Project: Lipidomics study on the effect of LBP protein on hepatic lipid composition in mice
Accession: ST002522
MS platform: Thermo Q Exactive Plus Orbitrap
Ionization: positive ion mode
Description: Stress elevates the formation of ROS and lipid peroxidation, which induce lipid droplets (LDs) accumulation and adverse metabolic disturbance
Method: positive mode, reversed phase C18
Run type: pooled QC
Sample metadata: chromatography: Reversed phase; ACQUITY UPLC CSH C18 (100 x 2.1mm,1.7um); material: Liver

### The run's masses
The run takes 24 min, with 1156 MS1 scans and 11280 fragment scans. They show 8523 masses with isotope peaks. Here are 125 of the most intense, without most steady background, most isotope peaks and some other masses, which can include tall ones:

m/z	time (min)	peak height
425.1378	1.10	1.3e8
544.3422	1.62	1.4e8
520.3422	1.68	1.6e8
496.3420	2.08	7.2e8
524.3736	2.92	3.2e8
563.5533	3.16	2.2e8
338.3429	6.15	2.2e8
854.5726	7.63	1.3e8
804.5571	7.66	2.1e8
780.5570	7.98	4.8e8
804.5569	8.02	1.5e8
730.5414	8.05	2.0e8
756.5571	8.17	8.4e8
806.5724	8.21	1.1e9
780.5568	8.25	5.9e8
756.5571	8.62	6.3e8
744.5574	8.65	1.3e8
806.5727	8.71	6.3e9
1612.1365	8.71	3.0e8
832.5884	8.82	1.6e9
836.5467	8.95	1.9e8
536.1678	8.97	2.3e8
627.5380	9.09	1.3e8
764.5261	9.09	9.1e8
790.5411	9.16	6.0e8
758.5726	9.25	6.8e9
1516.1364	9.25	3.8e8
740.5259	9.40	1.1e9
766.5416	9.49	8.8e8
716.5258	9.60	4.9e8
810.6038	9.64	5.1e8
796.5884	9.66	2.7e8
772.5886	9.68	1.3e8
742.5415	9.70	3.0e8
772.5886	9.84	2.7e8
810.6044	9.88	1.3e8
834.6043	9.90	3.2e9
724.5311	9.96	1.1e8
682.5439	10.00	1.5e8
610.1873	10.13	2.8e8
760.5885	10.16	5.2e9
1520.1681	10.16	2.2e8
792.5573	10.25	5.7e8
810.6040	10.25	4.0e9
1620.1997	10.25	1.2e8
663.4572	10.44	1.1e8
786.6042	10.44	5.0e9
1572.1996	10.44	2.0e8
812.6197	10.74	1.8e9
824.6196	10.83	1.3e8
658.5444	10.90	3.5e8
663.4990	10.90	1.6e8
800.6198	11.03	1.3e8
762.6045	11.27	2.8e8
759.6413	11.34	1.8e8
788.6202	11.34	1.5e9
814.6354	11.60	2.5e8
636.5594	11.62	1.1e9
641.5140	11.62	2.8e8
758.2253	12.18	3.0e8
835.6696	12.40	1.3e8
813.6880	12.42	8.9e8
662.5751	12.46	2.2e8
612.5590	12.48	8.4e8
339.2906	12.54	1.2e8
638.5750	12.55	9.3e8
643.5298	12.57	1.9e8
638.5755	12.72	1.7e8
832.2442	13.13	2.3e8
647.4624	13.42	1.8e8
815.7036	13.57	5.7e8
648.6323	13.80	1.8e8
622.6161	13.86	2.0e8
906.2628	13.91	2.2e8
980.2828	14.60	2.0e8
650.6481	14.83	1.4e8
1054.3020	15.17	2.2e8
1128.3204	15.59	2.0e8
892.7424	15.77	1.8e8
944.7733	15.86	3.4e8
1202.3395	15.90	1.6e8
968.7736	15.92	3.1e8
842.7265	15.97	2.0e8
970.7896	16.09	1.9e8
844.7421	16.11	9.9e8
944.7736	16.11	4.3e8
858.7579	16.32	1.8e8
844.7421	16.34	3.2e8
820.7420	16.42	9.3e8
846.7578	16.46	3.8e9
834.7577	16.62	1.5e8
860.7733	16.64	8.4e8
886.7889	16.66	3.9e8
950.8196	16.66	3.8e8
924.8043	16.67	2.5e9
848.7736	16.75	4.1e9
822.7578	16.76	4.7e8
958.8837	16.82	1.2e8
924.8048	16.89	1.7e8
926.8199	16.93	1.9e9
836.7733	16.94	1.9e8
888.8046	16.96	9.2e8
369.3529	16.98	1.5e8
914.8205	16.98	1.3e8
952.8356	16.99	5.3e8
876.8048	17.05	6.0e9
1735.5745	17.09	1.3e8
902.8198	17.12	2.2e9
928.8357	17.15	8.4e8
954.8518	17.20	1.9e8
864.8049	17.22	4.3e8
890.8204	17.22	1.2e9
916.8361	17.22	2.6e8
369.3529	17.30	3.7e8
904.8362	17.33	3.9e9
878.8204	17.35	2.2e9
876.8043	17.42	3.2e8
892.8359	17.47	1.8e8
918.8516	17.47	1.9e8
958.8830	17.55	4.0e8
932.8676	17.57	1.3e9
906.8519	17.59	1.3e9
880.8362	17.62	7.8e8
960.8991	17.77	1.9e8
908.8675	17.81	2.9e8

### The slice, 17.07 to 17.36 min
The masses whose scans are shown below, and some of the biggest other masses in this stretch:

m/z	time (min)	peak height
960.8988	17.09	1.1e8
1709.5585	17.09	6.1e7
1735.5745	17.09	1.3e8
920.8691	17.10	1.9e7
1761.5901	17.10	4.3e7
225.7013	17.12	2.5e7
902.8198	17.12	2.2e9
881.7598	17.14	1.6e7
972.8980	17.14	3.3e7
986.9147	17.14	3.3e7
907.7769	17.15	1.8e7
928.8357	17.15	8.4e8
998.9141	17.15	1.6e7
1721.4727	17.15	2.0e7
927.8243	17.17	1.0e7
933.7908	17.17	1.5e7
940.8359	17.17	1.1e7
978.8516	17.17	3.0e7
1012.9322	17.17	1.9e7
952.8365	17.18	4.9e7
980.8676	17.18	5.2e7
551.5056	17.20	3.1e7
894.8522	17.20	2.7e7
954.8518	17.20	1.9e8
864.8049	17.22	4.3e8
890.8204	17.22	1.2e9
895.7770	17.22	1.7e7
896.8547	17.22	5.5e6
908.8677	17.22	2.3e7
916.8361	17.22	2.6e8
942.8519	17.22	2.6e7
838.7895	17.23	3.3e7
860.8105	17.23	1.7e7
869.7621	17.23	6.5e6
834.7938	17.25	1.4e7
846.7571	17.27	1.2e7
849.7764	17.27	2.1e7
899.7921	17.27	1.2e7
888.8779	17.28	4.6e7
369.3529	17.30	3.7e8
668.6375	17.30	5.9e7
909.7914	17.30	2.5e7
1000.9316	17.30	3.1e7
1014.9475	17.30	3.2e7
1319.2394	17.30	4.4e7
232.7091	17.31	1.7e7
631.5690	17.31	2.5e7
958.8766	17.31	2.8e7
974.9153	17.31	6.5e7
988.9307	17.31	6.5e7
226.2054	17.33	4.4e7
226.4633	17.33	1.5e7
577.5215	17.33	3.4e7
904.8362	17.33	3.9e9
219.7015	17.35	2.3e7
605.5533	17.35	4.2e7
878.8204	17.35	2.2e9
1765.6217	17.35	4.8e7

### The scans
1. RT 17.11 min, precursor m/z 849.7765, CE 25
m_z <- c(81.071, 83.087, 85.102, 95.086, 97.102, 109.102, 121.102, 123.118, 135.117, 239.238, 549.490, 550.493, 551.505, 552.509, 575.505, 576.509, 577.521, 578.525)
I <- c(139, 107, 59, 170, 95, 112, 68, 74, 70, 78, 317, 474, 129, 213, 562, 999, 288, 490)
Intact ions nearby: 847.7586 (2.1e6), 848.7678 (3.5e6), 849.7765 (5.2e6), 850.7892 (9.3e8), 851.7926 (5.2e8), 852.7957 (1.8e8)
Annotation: Composition C53H102NO6+; not identified further. The selected precursor is its M+1 isotope peak.

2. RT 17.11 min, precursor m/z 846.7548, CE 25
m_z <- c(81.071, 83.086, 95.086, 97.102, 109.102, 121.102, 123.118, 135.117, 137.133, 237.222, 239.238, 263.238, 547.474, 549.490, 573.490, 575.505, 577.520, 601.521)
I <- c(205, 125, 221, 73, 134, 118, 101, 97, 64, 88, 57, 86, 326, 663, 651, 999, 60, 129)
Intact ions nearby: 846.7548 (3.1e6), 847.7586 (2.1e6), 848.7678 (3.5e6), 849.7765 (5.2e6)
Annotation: Composition C53H100NO6+; not identified further.

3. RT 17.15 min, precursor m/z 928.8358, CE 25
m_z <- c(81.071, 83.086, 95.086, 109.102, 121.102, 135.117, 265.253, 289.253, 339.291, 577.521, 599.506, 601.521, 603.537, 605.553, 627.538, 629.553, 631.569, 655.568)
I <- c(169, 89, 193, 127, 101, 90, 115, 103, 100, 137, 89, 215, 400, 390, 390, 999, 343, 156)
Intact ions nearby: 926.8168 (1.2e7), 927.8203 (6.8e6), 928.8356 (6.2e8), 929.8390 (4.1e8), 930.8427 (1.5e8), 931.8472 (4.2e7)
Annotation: Level 3: TG 56:4 | C59H106O6 | [M+NH4]+.
Peaks: 81.071: C6H9+; 83.086: C6H11+; 95.086: C7H11+; 109.102: C8H13+; 135.117: C10H15+; 339.291: C21H39O3+; 599.506: C39H67O4+; 603.537: C39H71O4+; 605.553: C39H73O4+; 627.538: C41H71O4+; 629.553: C41H73O4+; 631.569: C41H75O4+

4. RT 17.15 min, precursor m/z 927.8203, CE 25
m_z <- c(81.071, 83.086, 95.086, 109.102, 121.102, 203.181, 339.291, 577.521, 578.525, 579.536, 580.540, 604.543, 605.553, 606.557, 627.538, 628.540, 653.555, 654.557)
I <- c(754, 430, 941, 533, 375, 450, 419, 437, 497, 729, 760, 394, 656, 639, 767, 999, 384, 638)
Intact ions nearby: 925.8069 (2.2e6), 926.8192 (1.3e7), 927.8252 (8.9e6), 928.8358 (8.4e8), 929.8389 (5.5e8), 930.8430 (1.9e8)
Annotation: Composition C59H108NO6+; not identified further. The selected precursor is its M+1 isotope peak. Estimated probability 0.98.

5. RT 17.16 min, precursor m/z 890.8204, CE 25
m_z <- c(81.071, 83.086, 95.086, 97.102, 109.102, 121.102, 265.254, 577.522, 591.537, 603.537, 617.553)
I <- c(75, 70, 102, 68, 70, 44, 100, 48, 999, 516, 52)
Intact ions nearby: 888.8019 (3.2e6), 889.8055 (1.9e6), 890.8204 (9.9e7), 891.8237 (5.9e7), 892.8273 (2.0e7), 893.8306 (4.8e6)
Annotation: Level 3: TG 53:2 | C56H104O6 | [M+NH4]+.
Peaks: 81.071: C6H9+; 83.086: C6H11+; 95.086: C7H11+; 97.102: C7H13+; 109.102: C8H13+; 577.522: C37H69O4+; 591.537: C38H71O4+; 603.537: C39H71O4+

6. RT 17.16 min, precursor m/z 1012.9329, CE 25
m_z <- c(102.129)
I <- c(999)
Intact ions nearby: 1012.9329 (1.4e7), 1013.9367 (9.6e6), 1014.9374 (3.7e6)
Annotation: Tentative composition C65H122NO6+. This scan alone may not settle the call. Estimated probability 0.86.

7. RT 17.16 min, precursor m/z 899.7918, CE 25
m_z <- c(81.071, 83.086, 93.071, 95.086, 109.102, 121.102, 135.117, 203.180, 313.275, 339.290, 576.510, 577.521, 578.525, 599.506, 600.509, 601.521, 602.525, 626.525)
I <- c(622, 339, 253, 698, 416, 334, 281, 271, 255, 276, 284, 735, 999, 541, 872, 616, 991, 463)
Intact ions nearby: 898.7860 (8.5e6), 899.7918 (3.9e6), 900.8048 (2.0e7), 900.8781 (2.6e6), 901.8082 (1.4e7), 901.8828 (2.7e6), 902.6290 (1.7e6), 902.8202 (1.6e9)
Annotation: Composition C57H104NO6+; not identified further. Estimated probability 0.98. Class: Glycerolipids. The selected precursor is its M+1 isotope peak.

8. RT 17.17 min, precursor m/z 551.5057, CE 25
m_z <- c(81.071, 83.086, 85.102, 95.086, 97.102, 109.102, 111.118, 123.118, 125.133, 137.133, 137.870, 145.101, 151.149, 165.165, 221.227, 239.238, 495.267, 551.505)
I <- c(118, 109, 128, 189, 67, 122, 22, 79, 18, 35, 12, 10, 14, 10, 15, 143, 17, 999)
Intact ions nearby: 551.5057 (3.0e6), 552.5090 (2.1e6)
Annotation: Composition C35H67O4+; not identified further. Estimated probability 1.00.
Peaks: 81.071: C6H9+; 83.086: C6H11+; 85.102: C6H13+; 95.086: C7H11+; 97.102: C7H13+; 109.102: C8H13+; 111.118: C8H15+; 123.118: C9H15+; 125.133: C9H17+; 137.133: C10H17+; 145.101: C11H13+; 151.149: C11H19+; 165.165: C12H21+; 221.227: C16H29+; 551.505: precursor

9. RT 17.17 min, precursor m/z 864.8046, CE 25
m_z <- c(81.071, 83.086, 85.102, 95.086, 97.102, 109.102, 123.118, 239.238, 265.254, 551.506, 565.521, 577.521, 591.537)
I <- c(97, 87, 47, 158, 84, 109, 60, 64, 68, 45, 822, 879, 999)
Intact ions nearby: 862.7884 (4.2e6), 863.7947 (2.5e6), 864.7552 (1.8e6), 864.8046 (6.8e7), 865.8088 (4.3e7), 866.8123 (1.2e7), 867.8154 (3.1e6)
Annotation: Level 3: TG 51:1 | C54H102O6 | [M+NH4]+.
Peaks: 81.071: C6H9+; 83.086: C6H11+; 85.102: C6H13+; 95.086: C7H11+; 97.102: C7H13+; 109.102: C8H13+; 123.118: C9H15+; 551.506: C35H67O4+

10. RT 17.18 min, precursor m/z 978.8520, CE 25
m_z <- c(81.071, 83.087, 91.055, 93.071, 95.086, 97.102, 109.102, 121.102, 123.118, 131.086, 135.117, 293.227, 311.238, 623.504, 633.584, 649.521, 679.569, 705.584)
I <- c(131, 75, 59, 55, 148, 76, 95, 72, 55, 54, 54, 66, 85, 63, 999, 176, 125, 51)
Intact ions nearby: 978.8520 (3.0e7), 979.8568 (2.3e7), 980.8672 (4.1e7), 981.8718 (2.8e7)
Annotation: Lipid: TG 60:7 (C63H108O6, [M+NH4]+).
Peaks: 81.071: C6H9+; 83.087: C6H11+; 91.055: C7H7+; 93.071: C7H9+; 95.086: C7H11+; 97.102: C7H13+; 109.102: C8H13+; 123.118: C9H15+; 131.086: C10H11+; 135.117: C10H15+; 633.584: C41H77O4+; 679.569: C45H75O4+

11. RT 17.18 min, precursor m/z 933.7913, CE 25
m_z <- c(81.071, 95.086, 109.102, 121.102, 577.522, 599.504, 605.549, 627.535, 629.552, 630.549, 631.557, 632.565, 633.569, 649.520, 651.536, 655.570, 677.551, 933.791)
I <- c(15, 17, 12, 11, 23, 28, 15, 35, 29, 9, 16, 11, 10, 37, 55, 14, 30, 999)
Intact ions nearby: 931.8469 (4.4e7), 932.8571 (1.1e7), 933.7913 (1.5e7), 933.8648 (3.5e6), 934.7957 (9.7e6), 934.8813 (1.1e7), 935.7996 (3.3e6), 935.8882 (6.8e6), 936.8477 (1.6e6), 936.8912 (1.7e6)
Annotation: Elutes with scan 3, and together they fit one molecule, C59H106O6, as [M+NH4]+ there and [M+Na]+ here. So this ion is probably C59H106NaO6+.
Peaks: 81.071: C6H9+; 95.086: C7H11+; 109.102: C8H13+; 599.504: C37H68NaO4+; 627.535: C39H72NaO4+; 629.552: C39H74NaO4+; 649.520: C41H70NaO4+; 651.536: C41H72NaO4+; 677.551: C43H74NaO4+; 933.791: precursor

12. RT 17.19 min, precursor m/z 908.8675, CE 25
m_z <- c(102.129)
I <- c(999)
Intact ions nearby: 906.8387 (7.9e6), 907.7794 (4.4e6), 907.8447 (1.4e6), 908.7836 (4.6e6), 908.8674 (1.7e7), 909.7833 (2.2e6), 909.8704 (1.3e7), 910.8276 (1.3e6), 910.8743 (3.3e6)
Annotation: Tentative composition C57H114NO6+. Estimated probability 0.66.

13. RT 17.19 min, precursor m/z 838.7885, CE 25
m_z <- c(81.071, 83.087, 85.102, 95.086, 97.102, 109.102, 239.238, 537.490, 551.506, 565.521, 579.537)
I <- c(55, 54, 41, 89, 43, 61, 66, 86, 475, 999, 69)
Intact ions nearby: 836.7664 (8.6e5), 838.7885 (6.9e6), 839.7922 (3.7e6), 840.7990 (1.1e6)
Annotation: Lipid: TG 49:0 (C52H100O6, [M+NH4]+).
Peaks: 81.071: C6H9+; 83.087: C6H11+; 85.102: C6H13+; 95.086: C7H11+; 97.102: C7H13+; 109.102: C8H13+; 537.490: C34H65O4+; 579.537: C37H71O4+

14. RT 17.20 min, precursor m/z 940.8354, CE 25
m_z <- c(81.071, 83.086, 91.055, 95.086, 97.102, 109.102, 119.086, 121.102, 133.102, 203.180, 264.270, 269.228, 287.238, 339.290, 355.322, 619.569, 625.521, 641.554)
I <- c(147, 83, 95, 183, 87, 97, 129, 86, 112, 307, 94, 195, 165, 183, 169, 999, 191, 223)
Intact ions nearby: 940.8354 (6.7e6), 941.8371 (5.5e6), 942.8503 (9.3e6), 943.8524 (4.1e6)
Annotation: triacylglycerol; TG 57:5; C60H106O6; [M+NH4]+.
Peaks: 81.071: C6H9+; 83.086: C6H11+; 91.055: C7H7+; 95.086: C7H11+; 97.102: C7H13+; 109.102: C8H13+; 119.086: C9H11+; 133.102: C10H13+; 203.180: C15H23+; 264.270: C18H34N+; 269.228: C20H29+; 619.569: C40H75O4+; 641.554: C42H73O4+

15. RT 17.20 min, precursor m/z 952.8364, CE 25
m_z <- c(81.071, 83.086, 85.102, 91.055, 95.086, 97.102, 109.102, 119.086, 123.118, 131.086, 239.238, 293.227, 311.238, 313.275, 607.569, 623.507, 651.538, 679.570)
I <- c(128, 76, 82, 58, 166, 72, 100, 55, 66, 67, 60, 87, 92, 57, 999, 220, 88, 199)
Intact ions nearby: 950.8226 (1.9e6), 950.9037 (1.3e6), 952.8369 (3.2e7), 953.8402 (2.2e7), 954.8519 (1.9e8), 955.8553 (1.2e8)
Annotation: Lipid: TG 58:6 (C61H106O6, [M+NH4]+).
Peaks: 81.071: C6H9+; 83.086: C6H11+; 85.102: C6H13+; 91.055: C7H7+; 95.086: C7H11+; 97.102: C7H13+; 109.102: C8H13+; 119.086: C9H11+; 123.118: C9H15+; 131.086: C10H11+; 239.238: C16H31O+; 313.275: C19H37O3+; 607.569: C39H75O4+; 623.507: C41H67O4+; 651.538: C43H71O4+; 679.570: C45H75O4+

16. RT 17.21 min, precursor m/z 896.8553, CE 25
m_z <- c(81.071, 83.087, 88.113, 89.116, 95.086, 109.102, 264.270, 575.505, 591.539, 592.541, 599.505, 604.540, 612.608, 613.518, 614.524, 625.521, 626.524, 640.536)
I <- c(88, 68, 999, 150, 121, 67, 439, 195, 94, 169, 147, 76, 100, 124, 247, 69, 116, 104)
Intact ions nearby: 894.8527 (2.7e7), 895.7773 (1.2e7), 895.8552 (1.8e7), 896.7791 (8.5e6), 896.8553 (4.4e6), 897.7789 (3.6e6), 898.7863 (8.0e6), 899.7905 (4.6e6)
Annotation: By mass alone: 109.102 C8H13+, 95.086 C7H11+, 88.113 C5H14N+, 83.087 C6H11+, 81.071 C6H9+. No formula scored well. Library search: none. The spectrum may be mixed.

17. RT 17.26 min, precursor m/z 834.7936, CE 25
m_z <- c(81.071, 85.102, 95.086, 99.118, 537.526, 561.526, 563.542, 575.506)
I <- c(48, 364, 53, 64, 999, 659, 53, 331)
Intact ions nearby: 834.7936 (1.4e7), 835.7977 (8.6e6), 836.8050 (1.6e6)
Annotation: Likely formula C53H100O5 ([M+NH4]+, ion C53H104NO5+). Estimated probability 0.95.
Peaks: 81.071: C6H9+; 85.102: C6H13+; 95.086: C7H11+; 99.118: C7H15+; 537.526: C35H69O3+

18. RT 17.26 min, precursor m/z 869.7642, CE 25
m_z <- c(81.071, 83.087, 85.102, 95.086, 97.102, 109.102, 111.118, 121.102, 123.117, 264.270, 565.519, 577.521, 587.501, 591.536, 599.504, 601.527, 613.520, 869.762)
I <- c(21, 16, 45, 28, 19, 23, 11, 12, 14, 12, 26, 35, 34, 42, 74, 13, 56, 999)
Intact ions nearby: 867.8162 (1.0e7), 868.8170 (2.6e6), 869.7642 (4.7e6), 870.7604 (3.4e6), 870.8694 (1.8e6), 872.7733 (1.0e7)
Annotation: Appears at about the same time as scan 9, and together they fit one molecule, C54H102O6, as [M+NH4]+ there and [M+Na]+ here. The ion is then C54H102NaO6+.
Peaks: 81.071: C6H9+; 83.087: C6H11+; 85.102: C6H13+; 95.086: C7H11+; 97.102: C7H13+; 109.102: C8H13+; 111.118: C8H15+; 123.117: C9H15+; 577.521: C35H70NaO4+; 591.536: C36H72NaO4+; 599.504: C37H68NaO4+; 613.520: C38H70NaO4+; 869.762: precursor

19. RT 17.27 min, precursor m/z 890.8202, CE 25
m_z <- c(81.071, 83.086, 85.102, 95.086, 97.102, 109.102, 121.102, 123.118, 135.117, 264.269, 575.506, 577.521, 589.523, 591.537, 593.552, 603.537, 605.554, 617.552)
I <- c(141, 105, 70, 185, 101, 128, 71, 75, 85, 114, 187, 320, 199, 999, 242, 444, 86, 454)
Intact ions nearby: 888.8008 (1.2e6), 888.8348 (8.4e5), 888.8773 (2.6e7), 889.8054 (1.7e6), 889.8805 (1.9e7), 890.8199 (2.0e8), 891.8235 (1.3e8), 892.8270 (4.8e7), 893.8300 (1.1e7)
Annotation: [M+NH4]+ of TG 53:2, C56H104O6 (rule-based lipid annotation).
Peaks: 81.071: C6H9+; 83.086: C6H11+; 85.102: C6H13+; 95.086: C7H11+; 97.102: C7H13+; 109.102: C8H13+; 123.118: C9H15+; 135.117: C10H15+; 589.523: C38H69O4+; 591.537: C38H71O4+; 603.537: C39H71O4+; 605.554: C39H73O4+

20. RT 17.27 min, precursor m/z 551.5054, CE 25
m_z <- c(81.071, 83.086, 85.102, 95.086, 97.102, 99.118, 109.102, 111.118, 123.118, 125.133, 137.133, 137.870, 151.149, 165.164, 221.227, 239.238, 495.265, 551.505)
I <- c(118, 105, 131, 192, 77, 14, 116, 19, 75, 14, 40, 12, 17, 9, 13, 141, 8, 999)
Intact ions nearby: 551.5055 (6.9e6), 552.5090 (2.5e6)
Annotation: Composition C35H67O4+; not identified further. Estimated probability 1.00.
Peaks: 81.071: C6H9+; 83.086: C6H11+; 85.102: C6H13+; 95.086: C7H11+; 97.102: C7H13+; 99.118: C7H15+; 109.102: C8H13+; 111.118: C8H15+; 123.118: C9H15+; 125.133: C9H17+; 137.133: C10H17+; 151.149: C11H19+; 165.164: C12H21+; 221.227: C16H29+; 239.238: C16H31O+; 551.505: precursor

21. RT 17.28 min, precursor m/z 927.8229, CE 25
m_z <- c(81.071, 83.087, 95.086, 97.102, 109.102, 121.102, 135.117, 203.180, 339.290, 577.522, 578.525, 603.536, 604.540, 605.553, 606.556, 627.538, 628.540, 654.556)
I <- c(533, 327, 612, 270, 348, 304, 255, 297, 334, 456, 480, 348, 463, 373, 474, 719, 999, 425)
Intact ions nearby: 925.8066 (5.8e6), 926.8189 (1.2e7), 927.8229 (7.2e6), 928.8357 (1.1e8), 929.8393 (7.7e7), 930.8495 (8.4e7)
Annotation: Composition C59H108NO6+; not identified further. The selected precursor is its M+1 isotope peak. Estimated probability 0.94.

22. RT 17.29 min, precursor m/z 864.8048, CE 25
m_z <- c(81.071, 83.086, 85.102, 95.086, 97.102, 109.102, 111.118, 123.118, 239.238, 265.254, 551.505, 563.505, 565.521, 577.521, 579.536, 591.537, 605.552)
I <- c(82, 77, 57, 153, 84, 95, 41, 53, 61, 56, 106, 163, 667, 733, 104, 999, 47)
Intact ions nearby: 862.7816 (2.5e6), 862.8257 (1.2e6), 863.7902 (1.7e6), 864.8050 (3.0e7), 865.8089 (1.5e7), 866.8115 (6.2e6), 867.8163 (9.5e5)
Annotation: Lipid: TG 51:1 (C54H102O6, [M+NH4]+). Sum composition; the individual chains are not resolved.
Peaks: 81.071: C6H9+; 83.086: C6H11+; 85.102: C6H13+; 95.086: C7H11+; 97.102: C7H13+; 109.102: C8H13+; 111.118: C8H15+; 123.118: C9H15+; 265.254: C18H33O+; 591.537: C38H71O4+

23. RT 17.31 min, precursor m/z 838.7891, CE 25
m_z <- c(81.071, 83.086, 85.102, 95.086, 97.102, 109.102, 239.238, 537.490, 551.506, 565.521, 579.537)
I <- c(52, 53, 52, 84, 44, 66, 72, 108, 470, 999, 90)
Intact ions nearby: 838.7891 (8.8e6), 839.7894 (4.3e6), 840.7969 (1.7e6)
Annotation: [M+NH4]+ of TG 49:0, C52H100O6 (rule-based lipid annotation).
Peaks: 81.071: C6H9+; 83.086: C6H11+; 85.102: C6H13+; 95.086: C7H11+; 97.102: C7H13+; 109.102: C8H13+; 537.490: C34H65O4+; 551.506: C35H67O4+

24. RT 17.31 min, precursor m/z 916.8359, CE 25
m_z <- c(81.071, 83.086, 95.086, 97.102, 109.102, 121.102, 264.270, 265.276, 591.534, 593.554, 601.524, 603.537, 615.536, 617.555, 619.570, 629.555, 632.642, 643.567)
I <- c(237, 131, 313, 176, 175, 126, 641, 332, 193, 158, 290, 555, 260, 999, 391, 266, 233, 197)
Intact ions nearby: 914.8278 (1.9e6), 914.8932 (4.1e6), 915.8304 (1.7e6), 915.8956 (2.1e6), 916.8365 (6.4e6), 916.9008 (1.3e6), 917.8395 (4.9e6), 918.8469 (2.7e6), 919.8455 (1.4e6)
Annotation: triacylglycerol; TG 55:3; C58H106O6; [M+NH4]+. Sum composition; the individual chains are not resolved.
Peaks: 81.071: C6H9+; 83.086: C6H11+; 95.086: C7H11+; 97.102: C7H13+; 109.102: C8H13+; 593.554: C38H73O4+; 601.524: C39H69O4+; 603.537: C39H71O4+; 617.555: C40H73O4+; 619.570: C40H75O4+; 629.555: C41H73O4+

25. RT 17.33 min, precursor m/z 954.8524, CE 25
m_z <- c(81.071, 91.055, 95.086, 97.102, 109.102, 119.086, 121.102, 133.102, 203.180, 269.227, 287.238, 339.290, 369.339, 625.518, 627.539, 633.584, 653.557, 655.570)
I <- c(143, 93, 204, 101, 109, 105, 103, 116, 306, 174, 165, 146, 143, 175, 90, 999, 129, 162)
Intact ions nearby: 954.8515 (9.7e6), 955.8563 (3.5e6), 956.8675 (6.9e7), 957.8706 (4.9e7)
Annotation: triacylglycerol; TG 58:5; C61H108O6; [M+NH4]+. Only the total of carbons and double bonds is known.
Peaks: 81.071: C6H9+; 91.055: C7H7+; 95.086: C7H11+; 97.102: C7H13+; 109.102: C8H13+; 119.086: C9H11+; 133.102: C10H13+; 203.180: C15H23+; 287.238: C20H31O+; 369.339: C23H45O3+; 627.539: C41H71O4+; 633.584: C41H77O4+; 653.557: C43H73O4+; 655.570: C43H75O4+

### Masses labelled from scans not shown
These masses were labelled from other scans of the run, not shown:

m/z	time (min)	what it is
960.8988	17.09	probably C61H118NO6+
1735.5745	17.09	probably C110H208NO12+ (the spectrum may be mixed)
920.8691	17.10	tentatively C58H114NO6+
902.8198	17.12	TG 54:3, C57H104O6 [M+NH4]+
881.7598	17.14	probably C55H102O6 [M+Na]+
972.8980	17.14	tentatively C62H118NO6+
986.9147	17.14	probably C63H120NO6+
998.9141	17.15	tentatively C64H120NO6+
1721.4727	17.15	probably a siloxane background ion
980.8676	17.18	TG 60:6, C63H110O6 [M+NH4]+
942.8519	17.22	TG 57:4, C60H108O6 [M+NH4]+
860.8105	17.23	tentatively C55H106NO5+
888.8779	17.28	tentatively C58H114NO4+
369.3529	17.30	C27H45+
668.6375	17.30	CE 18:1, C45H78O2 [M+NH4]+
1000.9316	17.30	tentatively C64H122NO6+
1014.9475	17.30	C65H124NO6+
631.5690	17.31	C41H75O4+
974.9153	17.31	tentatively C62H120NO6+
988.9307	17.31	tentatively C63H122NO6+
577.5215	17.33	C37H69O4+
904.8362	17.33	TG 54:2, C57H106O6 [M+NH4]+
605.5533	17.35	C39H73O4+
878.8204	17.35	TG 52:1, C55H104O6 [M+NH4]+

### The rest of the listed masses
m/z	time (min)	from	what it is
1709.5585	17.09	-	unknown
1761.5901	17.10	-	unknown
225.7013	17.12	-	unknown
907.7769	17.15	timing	probably [M+Na]+ of the molecule that gives 902.8198 (TG 54:3)
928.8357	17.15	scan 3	TG 56:4, C59H106O6 [M+NH4]+
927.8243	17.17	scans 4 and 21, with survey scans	probably an isotope peak of 926.8184
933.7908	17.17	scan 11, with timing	probably [M+Na]+ of the molecule that gives 928.8357 (TG 56:4)
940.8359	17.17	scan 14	TG 57:5, C60H106O6 [M+NH4]+
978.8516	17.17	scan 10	TG 60:7, C63H108O6 [M+NH4]+
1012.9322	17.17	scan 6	tentatively C65H122NO6+
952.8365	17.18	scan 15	TG 58:6, C61H106O6 [M+NH4]+
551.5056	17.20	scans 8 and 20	C35H67O4+
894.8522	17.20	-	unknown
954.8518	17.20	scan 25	TG 58:5, C61H108O6 [M+NH4]+
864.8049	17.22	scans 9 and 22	TG 51:1, C54H102O6 [M+NH4]+
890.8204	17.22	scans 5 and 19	TG 53:2, C56H104O6 [M+NH4]+
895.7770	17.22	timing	probably [M+Na]+ of the molecule that gives 890.8204 (TG 53:2)
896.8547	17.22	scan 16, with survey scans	probably an isotope peak of 894.8522
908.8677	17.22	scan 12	tentatively C57H114NO6+
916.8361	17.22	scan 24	TG 55:3, C58H106O6 [M+NH4]+
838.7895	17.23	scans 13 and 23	TG 49:0, C52H100O6 [M+NH4]+
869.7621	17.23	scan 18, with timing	probably [M+Na]+ of the molecule that gives 864.8049 (TG 51:1)
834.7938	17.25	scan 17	probably C53H100O5 [M+NH4]+
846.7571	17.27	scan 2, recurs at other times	probably C53H100NO6+ (perhaps background, or a peak's tail)
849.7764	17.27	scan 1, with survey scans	probably an isotope peak of 848.7733
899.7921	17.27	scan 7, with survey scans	probably an isotope peak of 898.7883
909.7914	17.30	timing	probably [M+Na]+ of the molecule that gives 904.8362 (TG 54:2)
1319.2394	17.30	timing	probably [2M+NH4]+ of the molecule that gives 668.6375 (CE 18:1)
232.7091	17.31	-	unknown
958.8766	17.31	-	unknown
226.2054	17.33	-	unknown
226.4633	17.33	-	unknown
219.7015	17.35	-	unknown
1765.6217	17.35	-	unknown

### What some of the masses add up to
- At 17.12 min, 2 masses probably come from one molecule, TG 54:3 (C57H104O6): 902.8198 [M+NH4]+ and 907.7769 [M+Na]+.
- At 17.15 min, 2 masses probably come from one molecule, TG 56:4 (C59H106O6): 928.8357 [M+NH4]+ and 933.7908 [M+Na]+.
- At 17.22 min, 2 masses probably come from one molecule, TG 53:2 (C56H104O6): 890.8204 [M+NH4]+ and 895.7770 [M+Na]+.
- At 17.22 min, 2 masses probably come from one molecule, TG 51:1 (C54H102O6): 864.8049 [M+NH4]+ and 869.7621 [M+Na]+.
- At 17.30 min, 2 masses probably come from one molecule, CE 18:1 (C45H78O2): 668.6375 [M+NH4]+ and 1319.2394 [2M+NH4]+.
- At 17.33 min, 2 masses probably come from one molecule, TG 54:2 (C57H106O6): 904.8362 [M+NH4]+ and 909.7914 [M+Na]+.